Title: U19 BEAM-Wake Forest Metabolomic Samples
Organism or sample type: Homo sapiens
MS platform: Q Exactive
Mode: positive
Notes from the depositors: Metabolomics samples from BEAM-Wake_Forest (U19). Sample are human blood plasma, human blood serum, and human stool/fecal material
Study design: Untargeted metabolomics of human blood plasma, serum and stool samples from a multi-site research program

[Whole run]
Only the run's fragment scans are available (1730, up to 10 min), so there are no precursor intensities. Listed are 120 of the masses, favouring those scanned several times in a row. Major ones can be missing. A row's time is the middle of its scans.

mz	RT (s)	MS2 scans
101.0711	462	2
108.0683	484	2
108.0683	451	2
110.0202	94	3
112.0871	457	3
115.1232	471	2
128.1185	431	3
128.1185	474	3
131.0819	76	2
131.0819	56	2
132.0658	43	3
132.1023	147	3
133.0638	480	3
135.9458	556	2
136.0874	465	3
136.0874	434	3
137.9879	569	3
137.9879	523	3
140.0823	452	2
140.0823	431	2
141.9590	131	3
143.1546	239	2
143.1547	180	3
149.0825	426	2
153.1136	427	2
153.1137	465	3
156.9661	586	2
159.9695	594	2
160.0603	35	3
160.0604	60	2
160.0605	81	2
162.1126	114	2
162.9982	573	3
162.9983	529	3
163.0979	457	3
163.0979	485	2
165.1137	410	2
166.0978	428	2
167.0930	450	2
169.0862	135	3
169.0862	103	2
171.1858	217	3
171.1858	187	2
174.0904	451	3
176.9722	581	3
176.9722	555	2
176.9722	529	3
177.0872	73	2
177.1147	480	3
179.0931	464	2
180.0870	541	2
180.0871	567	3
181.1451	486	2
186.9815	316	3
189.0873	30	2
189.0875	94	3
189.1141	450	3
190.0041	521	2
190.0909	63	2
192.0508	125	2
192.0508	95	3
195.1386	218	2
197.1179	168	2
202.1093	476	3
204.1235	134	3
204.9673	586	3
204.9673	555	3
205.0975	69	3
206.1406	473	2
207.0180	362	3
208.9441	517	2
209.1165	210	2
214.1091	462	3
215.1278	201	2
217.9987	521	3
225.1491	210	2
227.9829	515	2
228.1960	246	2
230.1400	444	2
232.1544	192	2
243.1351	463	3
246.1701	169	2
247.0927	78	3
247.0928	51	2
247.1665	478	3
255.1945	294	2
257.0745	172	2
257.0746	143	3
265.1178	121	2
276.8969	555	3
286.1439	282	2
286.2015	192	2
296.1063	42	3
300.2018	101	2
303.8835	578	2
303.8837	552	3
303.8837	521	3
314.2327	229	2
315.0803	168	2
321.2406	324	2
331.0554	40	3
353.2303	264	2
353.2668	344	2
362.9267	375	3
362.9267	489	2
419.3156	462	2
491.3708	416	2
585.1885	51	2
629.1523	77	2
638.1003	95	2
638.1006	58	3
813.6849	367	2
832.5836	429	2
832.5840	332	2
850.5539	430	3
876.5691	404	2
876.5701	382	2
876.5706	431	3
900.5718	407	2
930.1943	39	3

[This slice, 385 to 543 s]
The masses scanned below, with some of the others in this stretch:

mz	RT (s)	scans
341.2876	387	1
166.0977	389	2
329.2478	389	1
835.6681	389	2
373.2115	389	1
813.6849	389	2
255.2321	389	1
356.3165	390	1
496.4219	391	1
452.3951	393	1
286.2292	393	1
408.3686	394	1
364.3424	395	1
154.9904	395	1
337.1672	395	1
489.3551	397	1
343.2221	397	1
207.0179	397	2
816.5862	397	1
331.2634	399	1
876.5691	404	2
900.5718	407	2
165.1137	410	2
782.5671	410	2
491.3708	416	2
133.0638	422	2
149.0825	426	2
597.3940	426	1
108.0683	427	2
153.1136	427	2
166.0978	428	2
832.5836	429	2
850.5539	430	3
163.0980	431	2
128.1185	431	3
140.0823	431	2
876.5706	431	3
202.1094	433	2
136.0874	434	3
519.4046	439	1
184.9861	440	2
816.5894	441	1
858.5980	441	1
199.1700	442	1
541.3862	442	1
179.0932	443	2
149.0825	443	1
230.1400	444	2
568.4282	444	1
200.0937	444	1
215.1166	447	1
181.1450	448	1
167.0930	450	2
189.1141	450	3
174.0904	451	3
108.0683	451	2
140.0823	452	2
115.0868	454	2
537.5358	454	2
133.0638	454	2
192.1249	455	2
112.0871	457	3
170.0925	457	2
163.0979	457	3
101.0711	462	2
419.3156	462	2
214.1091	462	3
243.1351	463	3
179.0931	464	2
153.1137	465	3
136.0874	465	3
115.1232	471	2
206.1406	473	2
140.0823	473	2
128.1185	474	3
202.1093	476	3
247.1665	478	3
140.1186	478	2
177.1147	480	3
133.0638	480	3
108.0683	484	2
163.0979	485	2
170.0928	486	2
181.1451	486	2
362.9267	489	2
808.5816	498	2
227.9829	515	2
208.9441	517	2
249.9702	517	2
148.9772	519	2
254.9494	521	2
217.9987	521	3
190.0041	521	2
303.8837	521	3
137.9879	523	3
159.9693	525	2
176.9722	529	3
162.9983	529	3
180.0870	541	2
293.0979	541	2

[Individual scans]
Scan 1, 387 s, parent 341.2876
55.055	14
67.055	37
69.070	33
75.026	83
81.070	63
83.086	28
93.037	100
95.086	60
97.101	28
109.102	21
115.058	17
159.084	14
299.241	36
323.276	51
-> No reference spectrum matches. Formula candidates: C21H41OS+ 0.74. Under C21H41OS+: assigned product ions: 299.241 C18H35OS+, 159.084 C8H15OS+, 115.058 C6H11S+, 109.102 C8H13+, 97.101 C7H13+, 95.086 C7H11+, 93.037 C3H9OS+, 83.086 C6H11+, 81.070 C6H9+, 75.026 C3H7S+, 69.070 C5H9+, 67.055 C5H7+, 55.055 C4H7+. Losses from the precursor: C3H6 to 299.241.

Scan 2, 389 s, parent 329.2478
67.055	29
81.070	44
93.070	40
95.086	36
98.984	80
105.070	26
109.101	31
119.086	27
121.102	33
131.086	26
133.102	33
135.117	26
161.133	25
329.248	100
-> Ion formula C22H33O2+; adduct and structure open. Confidence 1.00. Likely class: Fatty Acyls.
Assigned peaks: 329.248 C22H33O2+ (precursor); 161.133 C12H17+; 135.117 C10H15+; 133.102 C10H13+; 131.086 C10H11+; 121.102 C9H13+; 119.086 C9H11+; 109.101 C8H13+; 105.070 C8H9+; 95.086 C7H11+; 93.070 C7H9+; 81.070 C6H9+; 67.055 C5H7+

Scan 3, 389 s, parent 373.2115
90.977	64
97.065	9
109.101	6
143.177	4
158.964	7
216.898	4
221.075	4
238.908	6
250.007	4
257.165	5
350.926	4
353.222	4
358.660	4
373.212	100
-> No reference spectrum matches. No formula scored well. Small ions: 109.101 C8H13+, 97.065 C6H9O+.

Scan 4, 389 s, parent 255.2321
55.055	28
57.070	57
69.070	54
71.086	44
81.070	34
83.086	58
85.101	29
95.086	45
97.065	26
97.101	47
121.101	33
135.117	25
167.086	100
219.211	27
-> Ion formula C16H31O2+; adduct and structure open. Confidence 1.00. Likely class: Fatty Acyls.
Assigned peaks: 219.211 C16H27+ (2 H2O lost); 135.117 C10H15+; 121.101 C9H13+; 97.101 C7H13+; 97.065 C6H9O+; 95.086 C7H11+; 85.101 C6H13+; 83.086 C6H11+; 81.070 C6H9+; 71.086 C5H11+; 69.070 C5H9+; 57.070 C4H9+; 55.055 C4H7+

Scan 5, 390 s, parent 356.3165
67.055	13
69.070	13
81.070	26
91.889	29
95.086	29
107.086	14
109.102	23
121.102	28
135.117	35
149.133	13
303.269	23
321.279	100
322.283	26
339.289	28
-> Ion C21H42NO3+, likely [M+NH4]+ of C21H38O3; structure open. Confidence 0.89.
Assigned peaks: 339.289 C21H39O3+ (NH3 lost); 321.279 C21H37O2+ (H2O + NH3 lost); 303.269 C21H35O+ (2 H2O + NH3 lost); 149.133 C11H17+; 135.117 C10H15+; 121.102 C9H13+; 109.102 C8H13+; 107.086 C8H11+; 95.086 C7H11+; 81.070 C6H9+; 69.070 C5H9+; 67.055 C5H7+

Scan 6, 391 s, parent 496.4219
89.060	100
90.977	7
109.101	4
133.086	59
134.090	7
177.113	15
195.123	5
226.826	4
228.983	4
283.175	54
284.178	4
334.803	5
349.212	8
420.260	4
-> Ion C26H58NO7+, likely [M+NH4]+ of C26H54O7; structure open. Confidence 0.90. Likely class: Organooxygen compounds.
Assigned peaks: 283.175 C12H27O7+; 195.123 C8H19O5+; 109.101 C8H13+

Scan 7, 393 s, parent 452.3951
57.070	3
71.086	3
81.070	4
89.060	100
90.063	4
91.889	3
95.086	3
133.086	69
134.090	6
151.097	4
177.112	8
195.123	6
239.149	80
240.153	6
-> [M+NH4]+ of C24H50O6; probably CCCCCCCCCCCCCCOCCOCCOCCOCCOCCO or a near isomer. Confidence 0.74. Likely class: Organooxygen compounds.
Assigned peaks: 239.149 C10H23O6+; 195.123 C8H19O5+

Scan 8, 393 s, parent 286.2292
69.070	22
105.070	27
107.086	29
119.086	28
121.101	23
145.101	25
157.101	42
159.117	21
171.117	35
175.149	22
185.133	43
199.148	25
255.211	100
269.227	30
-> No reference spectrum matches. No formula scored well. Small ions: 171.117 C13H15+, 159.117 C12H15+, 157.101 C12H13+, 145.101 C11H13+, 121.101 C9H13+, 119.086 C9H11+, 107.086 C8H11+, 105.070 C8H9+, 69.070 C5H9+.

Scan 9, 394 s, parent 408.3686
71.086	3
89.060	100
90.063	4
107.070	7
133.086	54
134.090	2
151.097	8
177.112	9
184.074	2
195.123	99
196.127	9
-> [M+NH4]+ of C22H46O5; a weak lead is 2-[2-[2-(2-tetradecoxyethoxy)ethoxy]ethoxy]ethanol, CCCCCCCCCCCCCCOCCOCCOCCOCCO or something close to it. Confidence 0.64. Likely class: Organooxygen compounds.
Assigned peaks: 195.123 C8H19O5+; 151.097 C6H15O4+; 107.070 C4H11O3+

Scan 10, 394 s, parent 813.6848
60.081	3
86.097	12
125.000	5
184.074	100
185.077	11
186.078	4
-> SM 42:2;O2, C47H93N2O6P, [M+H]+; sphingomyelin by its class-specific fragments. Sum composition; the individual chains are not resolved.
Assigned peaks: 184.074 C5H15NO4P+; 125.000 C2H6O4P+; 86.097 C5H12N+

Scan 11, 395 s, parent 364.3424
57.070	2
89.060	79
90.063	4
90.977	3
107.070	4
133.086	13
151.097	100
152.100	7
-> [M+NH4]+ of C20H42O4; a weak lead is 2-[2-(2-tetradecoxyethoxy)ethoxy]ethanol, CCCCCCCCCCCCCCOCCOCCOCCO or something close to it. Confidence 0.59. Likely class: Organooxygen compounds.
Assigned peaks: 151.097 C6H15O4+; 107.070 C4H11O3+

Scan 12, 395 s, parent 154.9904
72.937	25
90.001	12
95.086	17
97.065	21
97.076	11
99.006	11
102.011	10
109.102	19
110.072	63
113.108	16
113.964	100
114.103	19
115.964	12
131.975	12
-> Reads as iron adduct ion (FeC4H7N2O+). Confidence 0.95.

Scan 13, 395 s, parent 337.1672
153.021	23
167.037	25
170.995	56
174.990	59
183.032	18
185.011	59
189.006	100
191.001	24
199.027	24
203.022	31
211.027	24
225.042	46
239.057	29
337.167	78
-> Reads as metal adduct ion. Confidence 0.88.

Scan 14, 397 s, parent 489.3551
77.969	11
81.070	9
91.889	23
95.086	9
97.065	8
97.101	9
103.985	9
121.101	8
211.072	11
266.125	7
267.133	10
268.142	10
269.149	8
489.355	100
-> Ion formula C28H50NaO5+; adduct and structure open. Another ion of the same compound would help confirm this.

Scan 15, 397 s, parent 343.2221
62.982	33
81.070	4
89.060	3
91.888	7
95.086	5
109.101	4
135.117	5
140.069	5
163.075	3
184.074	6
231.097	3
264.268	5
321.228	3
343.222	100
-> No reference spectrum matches. No formula scored well. Small ions: 135.117 C10H15+, 109.101 C8H13+, 95.086 C7H11+, 89.060 C4H9O2+, 81.070 C6H9+.

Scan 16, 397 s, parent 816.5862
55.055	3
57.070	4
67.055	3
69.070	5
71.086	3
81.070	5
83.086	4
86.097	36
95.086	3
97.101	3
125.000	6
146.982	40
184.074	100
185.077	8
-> Ion formula probably C46H84NNaO7P+. Confidence 0.57. Likely class: Glycerophospholipids.
Assigned peaks: 146.982 C2H5NaO4P+; 86.097 C5H12N+; 81.070 C6H9+; 69.070 C5H9+

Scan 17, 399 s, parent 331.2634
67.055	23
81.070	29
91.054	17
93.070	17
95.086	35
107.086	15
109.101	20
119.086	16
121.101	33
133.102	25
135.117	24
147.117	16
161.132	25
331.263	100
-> Tentatively the lipid FA 22:4;O (C22H36O3, [M+H-H2O]+). Confidence 0.82.
Assigned peaks: 331.263 C22H35O2+ (precursor); 161.132 C12H17+; 147.117 C11H15+; 135.117 C10H15+; 133.102 C10H13+; 121.101 C9H13+; 119.086 C9H11+; 109.101 C8H13+; 107.086 C8H11+; 95.086 C7H11+; 93.070 C7H9+; 91.054 C7H7+; 81.070 C6H9+; 67.055 C5H7+

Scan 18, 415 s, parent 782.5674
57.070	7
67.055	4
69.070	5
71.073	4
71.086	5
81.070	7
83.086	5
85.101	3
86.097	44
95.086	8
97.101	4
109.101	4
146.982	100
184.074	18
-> Lipid PC 34:1 (C42H82NO8P, [M+Na]+); chains and positions are not fixed. Confidence 0.93.
Assigned peaks: 146.982 C2H5NaO4P+; 109.101 C8H13+; 95.086 C7H11+; 86.097 C5H12N+; 83.086 C6H11+; 81.070 C6H9+; 71.086 C5H11+; 69.070 C5H9+; 67.055 C5H7+; 57.070 C4H9+

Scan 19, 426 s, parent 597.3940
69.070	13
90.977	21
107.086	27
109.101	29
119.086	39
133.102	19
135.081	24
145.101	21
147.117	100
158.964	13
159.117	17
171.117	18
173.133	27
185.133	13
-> Ion formula C40H53O4+; adduct and structure open. Confidence 1.00. Likely class: Prenol lipids.
Assigned peaks: 185.133 C14H17+; 173.133 C13H17+; 171.117 C13H15+; 159.117 C12H15+; 147.117 C11H15+; 145.101 C11H13+; 135.081 C9H11O+; 133.102 C10H13+; 119.086 C9H11+; 109.101 C8H13+; 107.086 C8H11+; 69.070 C5H9+

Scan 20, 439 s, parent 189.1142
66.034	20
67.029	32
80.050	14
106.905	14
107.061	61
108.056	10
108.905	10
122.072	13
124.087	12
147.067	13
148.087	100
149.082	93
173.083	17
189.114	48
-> Ion formula probably C10H13N4+. Confidence 0.69.
Assigned peaks: 189.114 C10H13N4+ (precursor); 173.083 C9H9N4+ (CH4 lost); 149.082 C7H9N4+ (C3H4 lost); 148.087 C8H10N3+ (C2H3N lost); 147.067 C7H7N4+ (C3H6 lost); 124.087 C6H10N3+ (C4H3N lost); 122.072 C6H8N3+ (C4H5N lost); 108.056 C5H6N3+ (C5H7N lost); 107.061 C6H7N2+ (C4H6N2 lost); 80.050 C5H6N+; 67.029 C3H3N2+; 66.034 C4H4N+

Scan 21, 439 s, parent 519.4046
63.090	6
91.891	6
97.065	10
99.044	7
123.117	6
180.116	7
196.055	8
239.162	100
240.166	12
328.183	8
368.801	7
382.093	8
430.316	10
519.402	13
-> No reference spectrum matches. No formula scored well. Small ions: 123.117 C9H15+, 99.044 C5H7O2+, 97.065 C6H9O+.

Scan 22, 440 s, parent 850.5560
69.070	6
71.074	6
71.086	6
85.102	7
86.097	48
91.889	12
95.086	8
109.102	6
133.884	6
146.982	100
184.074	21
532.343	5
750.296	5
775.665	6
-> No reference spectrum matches. No formula scored well. Small ions: 109.102 C8H13+, 95.086 C7H11+, 86.097 C5H12N+, 85.102 C6H13+, 71.086 C5H11+, 69.070 C5H9+.

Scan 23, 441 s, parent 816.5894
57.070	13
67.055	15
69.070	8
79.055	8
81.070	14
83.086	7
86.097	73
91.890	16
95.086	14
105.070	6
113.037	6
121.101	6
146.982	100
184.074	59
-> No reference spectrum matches. No formula scored well. Small ions: 121.101 C9H13+, 105.070 C8H9+, 95.086 C7H11+, 86.097 C5H12N+, 83.086 C6H11+, 81.070 C6H9+, 79.055 C6H7+, 69.070 C5H9+, 67.055 C5H7+, 57.070 C4H9+.

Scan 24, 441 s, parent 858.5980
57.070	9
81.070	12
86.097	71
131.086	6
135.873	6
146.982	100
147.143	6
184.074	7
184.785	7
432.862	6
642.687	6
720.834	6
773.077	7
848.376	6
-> Ion formula probably C50H85NO8P+. A better scan would help confirm this. Some main peaks are unassigned, so the spectrum may be mixed.

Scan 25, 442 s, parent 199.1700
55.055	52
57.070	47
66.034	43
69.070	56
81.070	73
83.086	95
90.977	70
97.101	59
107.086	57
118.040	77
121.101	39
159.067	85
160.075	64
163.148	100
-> [M+H]+ of C12H22O2; probably 5-Dodecanolide, CCCCCCCC1CCCC(=O)O1 or a near isomer. Confidence 0.70.
Assigned peaks: 163.148 C12H19+ (2 H2O lost); 121.101 C9H13+; 107.086 C8H11+; 97.101 C7H13+; 83.086 C6H11+; 81.070 C6H9+; 69.070 C5H9+; 57.070 C4H9+; 55.055 C4H7+
Candidates, with the chance of each: 5-Dodecanolide, CCCCCCCC1CCCC(=O)O1 as [M+H]+ (0.37); gamma-Dodecalactone, CCCCCCCCC1CCC(=O)O1 as [M+H]+ (0.13); 7-Hexyloxepan-2-one, CCCCCCC1CCCCC(=O)O1 as [M+H]+ (0.08); hydroxydodecanoate, CC(O)CCCCCCCCCC(=O)O as [M+H-H2O]+ (0.03); none of these (0.39)

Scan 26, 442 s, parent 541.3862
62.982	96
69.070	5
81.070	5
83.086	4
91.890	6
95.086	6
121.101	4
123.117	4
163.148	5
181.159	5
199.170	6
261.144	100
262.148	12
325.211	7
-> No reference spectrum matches. No formula scored well. Small ions: 95.086 C7H11+, 81.070 C6H9+, 69.070 C5H9+.

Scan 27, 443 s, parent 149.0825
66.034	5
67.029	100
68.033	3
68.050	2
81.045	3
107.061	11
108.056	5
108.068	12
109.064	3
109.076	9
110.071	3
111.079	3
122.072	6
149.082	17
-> Ion C7H9N4+, likely [M+H]+ of C7H8N4; structure open. Confidence 0.80.
Assigned peaks: 149.082 C7H9N4+ (precursor); 122.072 C6H8N3+ (HCN lost); 109.076 C6H9N2+ (CN2 lost); 108.068 C6H8N2+•; 108.056 C5H6N3+ (C2H3N lost); 107.061 C6H7N2+ (CH2N2 lost); 67.029 C3H3N2+ (C4H6N2 lost); 66.034 C4H4N+ (C3H5N3 lost)
Candidates for C7H8N4 [M+H]+, with the chance of each: (2,6-dimethylpyrimidin-4-yl)cyanamide, Cc1cc(NC#N)nc(C)n1 (0.40); (4,6-Dimethylpyrimidin-2-yl)cyanamide, Cc1cc(C)nc(NC#N)n1 (0.14); 5,7-dimethyl-[1,2,4]triazolo[1,5-a]pyrimidine, Cc1cc(C)n2ncnc2n1 (0.10); none of these (0.36)

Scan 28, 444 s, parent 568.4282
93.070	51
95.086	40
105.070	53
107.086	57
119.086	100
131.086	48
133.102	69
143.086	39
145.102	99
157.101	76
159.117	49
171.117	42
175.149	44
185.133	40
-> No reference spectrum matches. Formula candidates: C36H59NO2P+ 0.17. Small ions: 171.117 C13H15+, 159.117 C12H15+, 157.101 C12H13+, 145.102 C11H13+, 143.086 C11H11+, 133.102 C10H13+, 131.086 C10H11+, 119.086 C9H11+, 107.086 C8H11+, 105.070 C8H9+, 95.086 C7H11+, 93.070 C7H9+.

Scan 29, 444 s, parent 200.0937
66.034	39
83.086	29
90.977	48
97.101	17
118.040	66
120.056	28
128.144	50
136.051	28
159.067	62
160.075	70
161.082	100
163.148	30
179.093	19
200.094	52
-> Ion formula probably C10H10N5+. Confidence 0.83.
Assigned peaks: 200.094 C10H10N5+ (precursor); 161.082 C8H9N4+ (C2HN lost); 160.075 C8H8N4+•; 159.067 C8H7N4+ (C2H3N lost); 120.056 C6H6N3+ (C4H4N2 lost); 118.040 C6H4N3+ (C4H6N2 lost); 66.034 C4H4N+

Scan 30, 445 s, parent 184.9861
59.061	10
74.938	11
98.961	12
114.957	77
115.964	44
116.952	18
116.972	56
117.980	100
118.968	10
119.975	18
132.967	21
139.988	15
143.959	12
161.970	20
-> Reads as inorganic or metal-containing ion. A better scan would help confirm this. Confidence 0.78.

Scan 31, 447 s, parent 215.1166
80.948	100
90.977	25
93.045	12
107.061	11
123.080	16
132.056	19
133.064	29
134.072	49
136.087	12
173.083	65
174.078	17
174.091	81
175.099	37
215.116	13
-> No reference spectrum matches. No formula scored well. Small ions: 174.078 C8H8N5+, 173.083 C9H9N4+, 136.087 C7H10N3+, 123.080 C8H11O+, 107.061 C6H7N2+, 93.045 C5H5N2+.

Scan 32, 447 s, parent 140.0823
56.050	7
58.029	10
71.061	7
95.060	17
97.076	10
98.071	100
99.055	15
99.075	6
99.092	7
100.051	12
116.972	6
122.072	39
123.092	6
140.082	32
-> Ion C6H10N3O+, likely [M+H]+ of C6H9N3O; structure open. Confidence 0.85.
Assigned peaks: 140.082 C6H10N3O+ (precursor); 122.072 C6H8N3+ (H2O lost); 100.051 C3H6N3O+ (C3H4 lost); 99.055 C4H7N2O+ (C2H3N lost); 98.071 C4H8N3+ (C2H2O lost); 97.076 C5H9N2+ (HNCO lost); 95.060 C5H7N2+ (CH3NO lost); 71.061 C3H7N2+ (C3H3NO lost); 58.029 C2H4NO+ (C4H6N2 lost); 56.050 C3H6N+ (C3H4N2O lost)

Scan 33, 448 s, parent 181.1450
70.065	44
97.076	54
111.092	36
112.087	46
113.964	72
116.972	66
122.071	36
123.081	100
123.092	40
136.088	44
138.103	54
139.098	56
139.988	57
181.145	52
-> Ion formula C9H17N4+; adduct and structure open. A better scan would help confirm this. Confidence 0.96.
Assigned peaks: 181.145 C9H17N4+ (precursor); 139.098 C6H11N4+ (C3H6 lost); 138.103 C7H12N3+ (C2H5N lost); 136.088 C7H10N3+ (C2H7N lost); 123.092 C7H11N2+ (C2H6N2 lost); 122.071 C6H8N3+ (C3H9N lost); 112.087 C5H10N3+ (C4H7N lost); 111.092 C6H11N2+ (C3H6N2 lost); 97.076 C5H9N2+ (C4H8N2 lost); 70.065 C4H8N+

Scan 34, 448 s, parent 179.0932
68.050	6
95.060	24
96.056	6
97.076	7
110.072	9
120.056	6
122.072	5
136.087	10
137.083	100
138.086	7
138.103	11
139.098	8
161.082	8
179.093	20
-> Ion C8H11N4O+, likely [M+H]+ of C8H10N4O; structure open. Confidence 0.85.
Assigned peaks: 179.093 C8H11N4O+ (precursor); 161.082 C8H9N4+ (H2O lost); 137.083 C6H9N4+ (C2H2O lost); 136.087 C7H10N3+ (HNCO lost); 122.072 C6H8N3+ (C2H3NO lost); 120.056 C6H6N3+ (C2H5NO lost); 110.072 C5H8N3+ (C3H3NO lost); 97.076 C5H9N2+ (C3H2N2O lost); 96.056 C4H6N3+ (C4H5NO lost); 95.060 C5H7N2+ (C3H4N2O lost); 68.050 C4H6N+

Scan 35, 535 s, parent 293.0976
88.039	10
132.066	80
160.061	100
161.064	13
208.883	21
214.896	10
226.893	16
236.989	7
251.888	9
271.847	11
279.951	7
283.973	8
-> Likely EDTA, O=C(O)CN(CCN(CC(=O)O)CC(=O)O)CC(=O)O (C10H16N2O8, [M+H]+). Confidence 0.80. Likely class: Carboxylic acids and derivatives. A better scan would help confirm this.
Assigned peaks: 160.061 C6H10NO4+ (piece *CCN(CC(=O)O)CC(=O)O); 132.066 C5H10NO3+; 88.039 C3H6NO2+
Candidates for C10H16N2O8 [M+H]+, with the chance of each: EDTA, O=C(O)CN(CCN(CC(=O)O)CC(=O)O)CC(=O)O (0.80); none of these (0.20)

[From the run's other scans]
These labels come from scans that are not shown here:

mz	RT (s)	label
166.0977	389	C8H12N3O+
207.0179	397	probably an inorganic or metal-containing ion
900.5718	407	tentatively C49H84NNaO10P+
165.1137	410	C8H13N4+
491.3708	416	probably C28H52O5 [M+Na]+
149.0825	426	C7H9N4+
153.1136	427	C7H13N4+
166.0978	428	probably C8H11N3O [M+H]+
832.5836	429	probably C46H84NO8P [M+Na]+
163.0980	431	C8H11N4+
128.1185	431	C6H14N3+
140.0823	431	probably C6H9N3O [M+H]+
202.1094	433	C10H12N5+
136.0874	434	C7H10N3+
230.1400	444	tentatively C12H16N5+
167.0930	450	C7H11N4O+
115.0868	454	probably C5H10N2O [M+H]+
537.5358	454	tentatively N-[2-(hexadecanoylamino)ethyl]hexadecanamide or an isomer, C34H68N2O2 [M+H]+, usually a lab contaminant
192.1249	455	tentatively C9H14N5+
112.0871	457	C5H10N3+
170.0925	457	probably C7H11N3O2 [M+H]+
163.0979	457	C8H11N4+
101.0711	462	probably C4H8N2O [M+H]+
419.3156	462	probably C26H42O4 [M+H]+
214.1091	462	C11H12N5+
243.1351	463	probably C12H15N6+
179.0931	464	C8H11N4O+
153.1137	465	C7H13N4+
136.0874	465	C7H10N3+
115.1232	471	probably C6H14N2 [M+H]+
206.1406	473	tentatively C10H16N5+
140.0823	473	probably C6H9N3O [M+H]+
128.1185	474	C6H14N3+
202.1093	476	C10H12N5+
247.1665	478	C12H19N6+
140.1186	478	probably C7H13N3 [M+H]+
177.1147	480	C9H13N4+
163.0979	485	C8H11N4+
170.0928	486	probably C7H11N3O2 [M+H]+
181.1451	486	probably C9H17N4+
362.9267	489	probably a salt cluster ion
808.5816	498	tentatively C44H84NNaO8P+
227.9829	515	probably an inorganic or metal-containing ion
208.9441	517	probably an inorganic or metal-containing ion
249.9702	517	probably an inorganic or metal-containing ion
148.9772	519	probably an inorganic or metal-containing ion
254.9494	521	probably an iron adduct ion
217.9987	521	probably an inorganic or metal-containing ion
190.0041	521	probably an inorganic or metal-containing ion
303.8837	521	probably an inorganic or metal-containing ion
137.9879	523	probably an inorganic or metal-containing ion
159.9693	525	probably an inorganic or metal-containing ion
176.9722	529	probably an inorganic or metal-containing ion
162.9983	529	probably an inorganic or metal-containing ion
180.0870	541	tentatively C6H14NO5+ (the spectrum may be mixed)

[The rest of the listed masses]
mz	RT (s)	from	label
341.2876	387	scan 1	unknown
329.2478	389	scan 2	C22H33O2+
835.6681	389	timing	probably [M+Na]+ of the molecule that gives 813.6849 (SM 42:2;O2)
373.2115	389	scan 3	unknown
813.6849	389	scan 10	SM 42:2;O2, C47H93N2O6P [M+H]+
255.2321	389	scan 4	C16H31O2+
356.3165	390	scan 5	probably C21H38O3 [M+NH4]+
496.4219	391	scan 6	probably C26H54O7 [M+NH4]+
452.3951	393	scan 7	likely CCCCCCCCCCCCCCOCCOCCOCCOCCOCCO or an isomer, C24H50O6 [M+NH4]+, usually a lab contaminant
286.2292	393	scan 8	unknown
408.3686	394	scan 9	tentatively 2-[2-[2-(2-tetradecoxyethoxy)ethoxy]ethoxy]ethanol or an isomer, C22H46O5 [M+NH4]+, usually a lab contaminant
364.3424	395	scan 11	tentatively 2-[2-(2-tetradecoxyethoxy)ethoxy]ethanol or an isomer, C20H42O4 [M+NH4]+, usually a lab contaminant
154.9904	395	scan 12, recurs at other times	probably an iron adduct ion (perhaps background, or a peak's tail)
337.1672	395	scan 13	probably a metal adduct ion
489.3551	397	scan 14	probably C28H50NaO5+
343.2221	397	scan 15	unknown
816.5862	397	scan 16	tentatively C46H84NNaO7P+
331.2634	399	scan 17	tentatively FA 22:4;O, C22H36O3 [M+H-H2O]+
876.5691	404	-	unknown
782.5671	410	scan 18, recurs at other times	PC 34:1, C42H82NO8P [M+Na]+ (perhaps background, or a peak's tail)
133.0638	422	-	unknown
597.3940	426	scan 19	C40H53O4+
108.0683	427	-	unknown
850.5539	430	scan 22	unknown
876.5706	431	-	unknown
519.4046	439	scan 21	unknown
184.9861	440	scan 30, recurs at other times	probably an inorganic or metal-containing ion (perhaps background, or a peak's tail)
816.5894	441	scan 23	unknown
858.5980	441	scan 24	tentatively C50H85NO8P+ (the spectrum may be mixed)
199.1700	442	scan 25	likely 5-Dodecanolide or an isomer, C12H22O2 [M+H]+
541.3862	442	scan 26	unknown
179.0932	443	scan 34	probably C8H10N4O [M+H]+
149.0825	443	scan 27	probably C7H8N4 [M+H]+
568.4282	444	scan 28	unknown
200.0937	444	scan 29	tentatively C10H10N5+
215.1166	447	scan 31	unknown
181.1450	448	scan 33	probably C9H17N4+
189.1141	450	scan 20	tentatively C10H13N4+
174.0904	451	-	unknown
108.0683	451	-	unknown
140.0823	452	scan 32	probably C6H9N3O [M+H]+
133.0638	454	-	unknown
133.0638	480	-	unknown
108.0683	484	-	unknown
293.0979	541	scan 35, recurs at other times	likely EDTA, C10H16N2O8 [M+H]+, usually a lab contaminant (perhaps background, or a peak's tail)

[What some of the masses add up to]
- At 389 s, 2 masses probably come from one molecule, SM 42:2;O2 (C47H93N2O6P): 813.6849 [M+H]+ and 835.6681 [M+Na]+.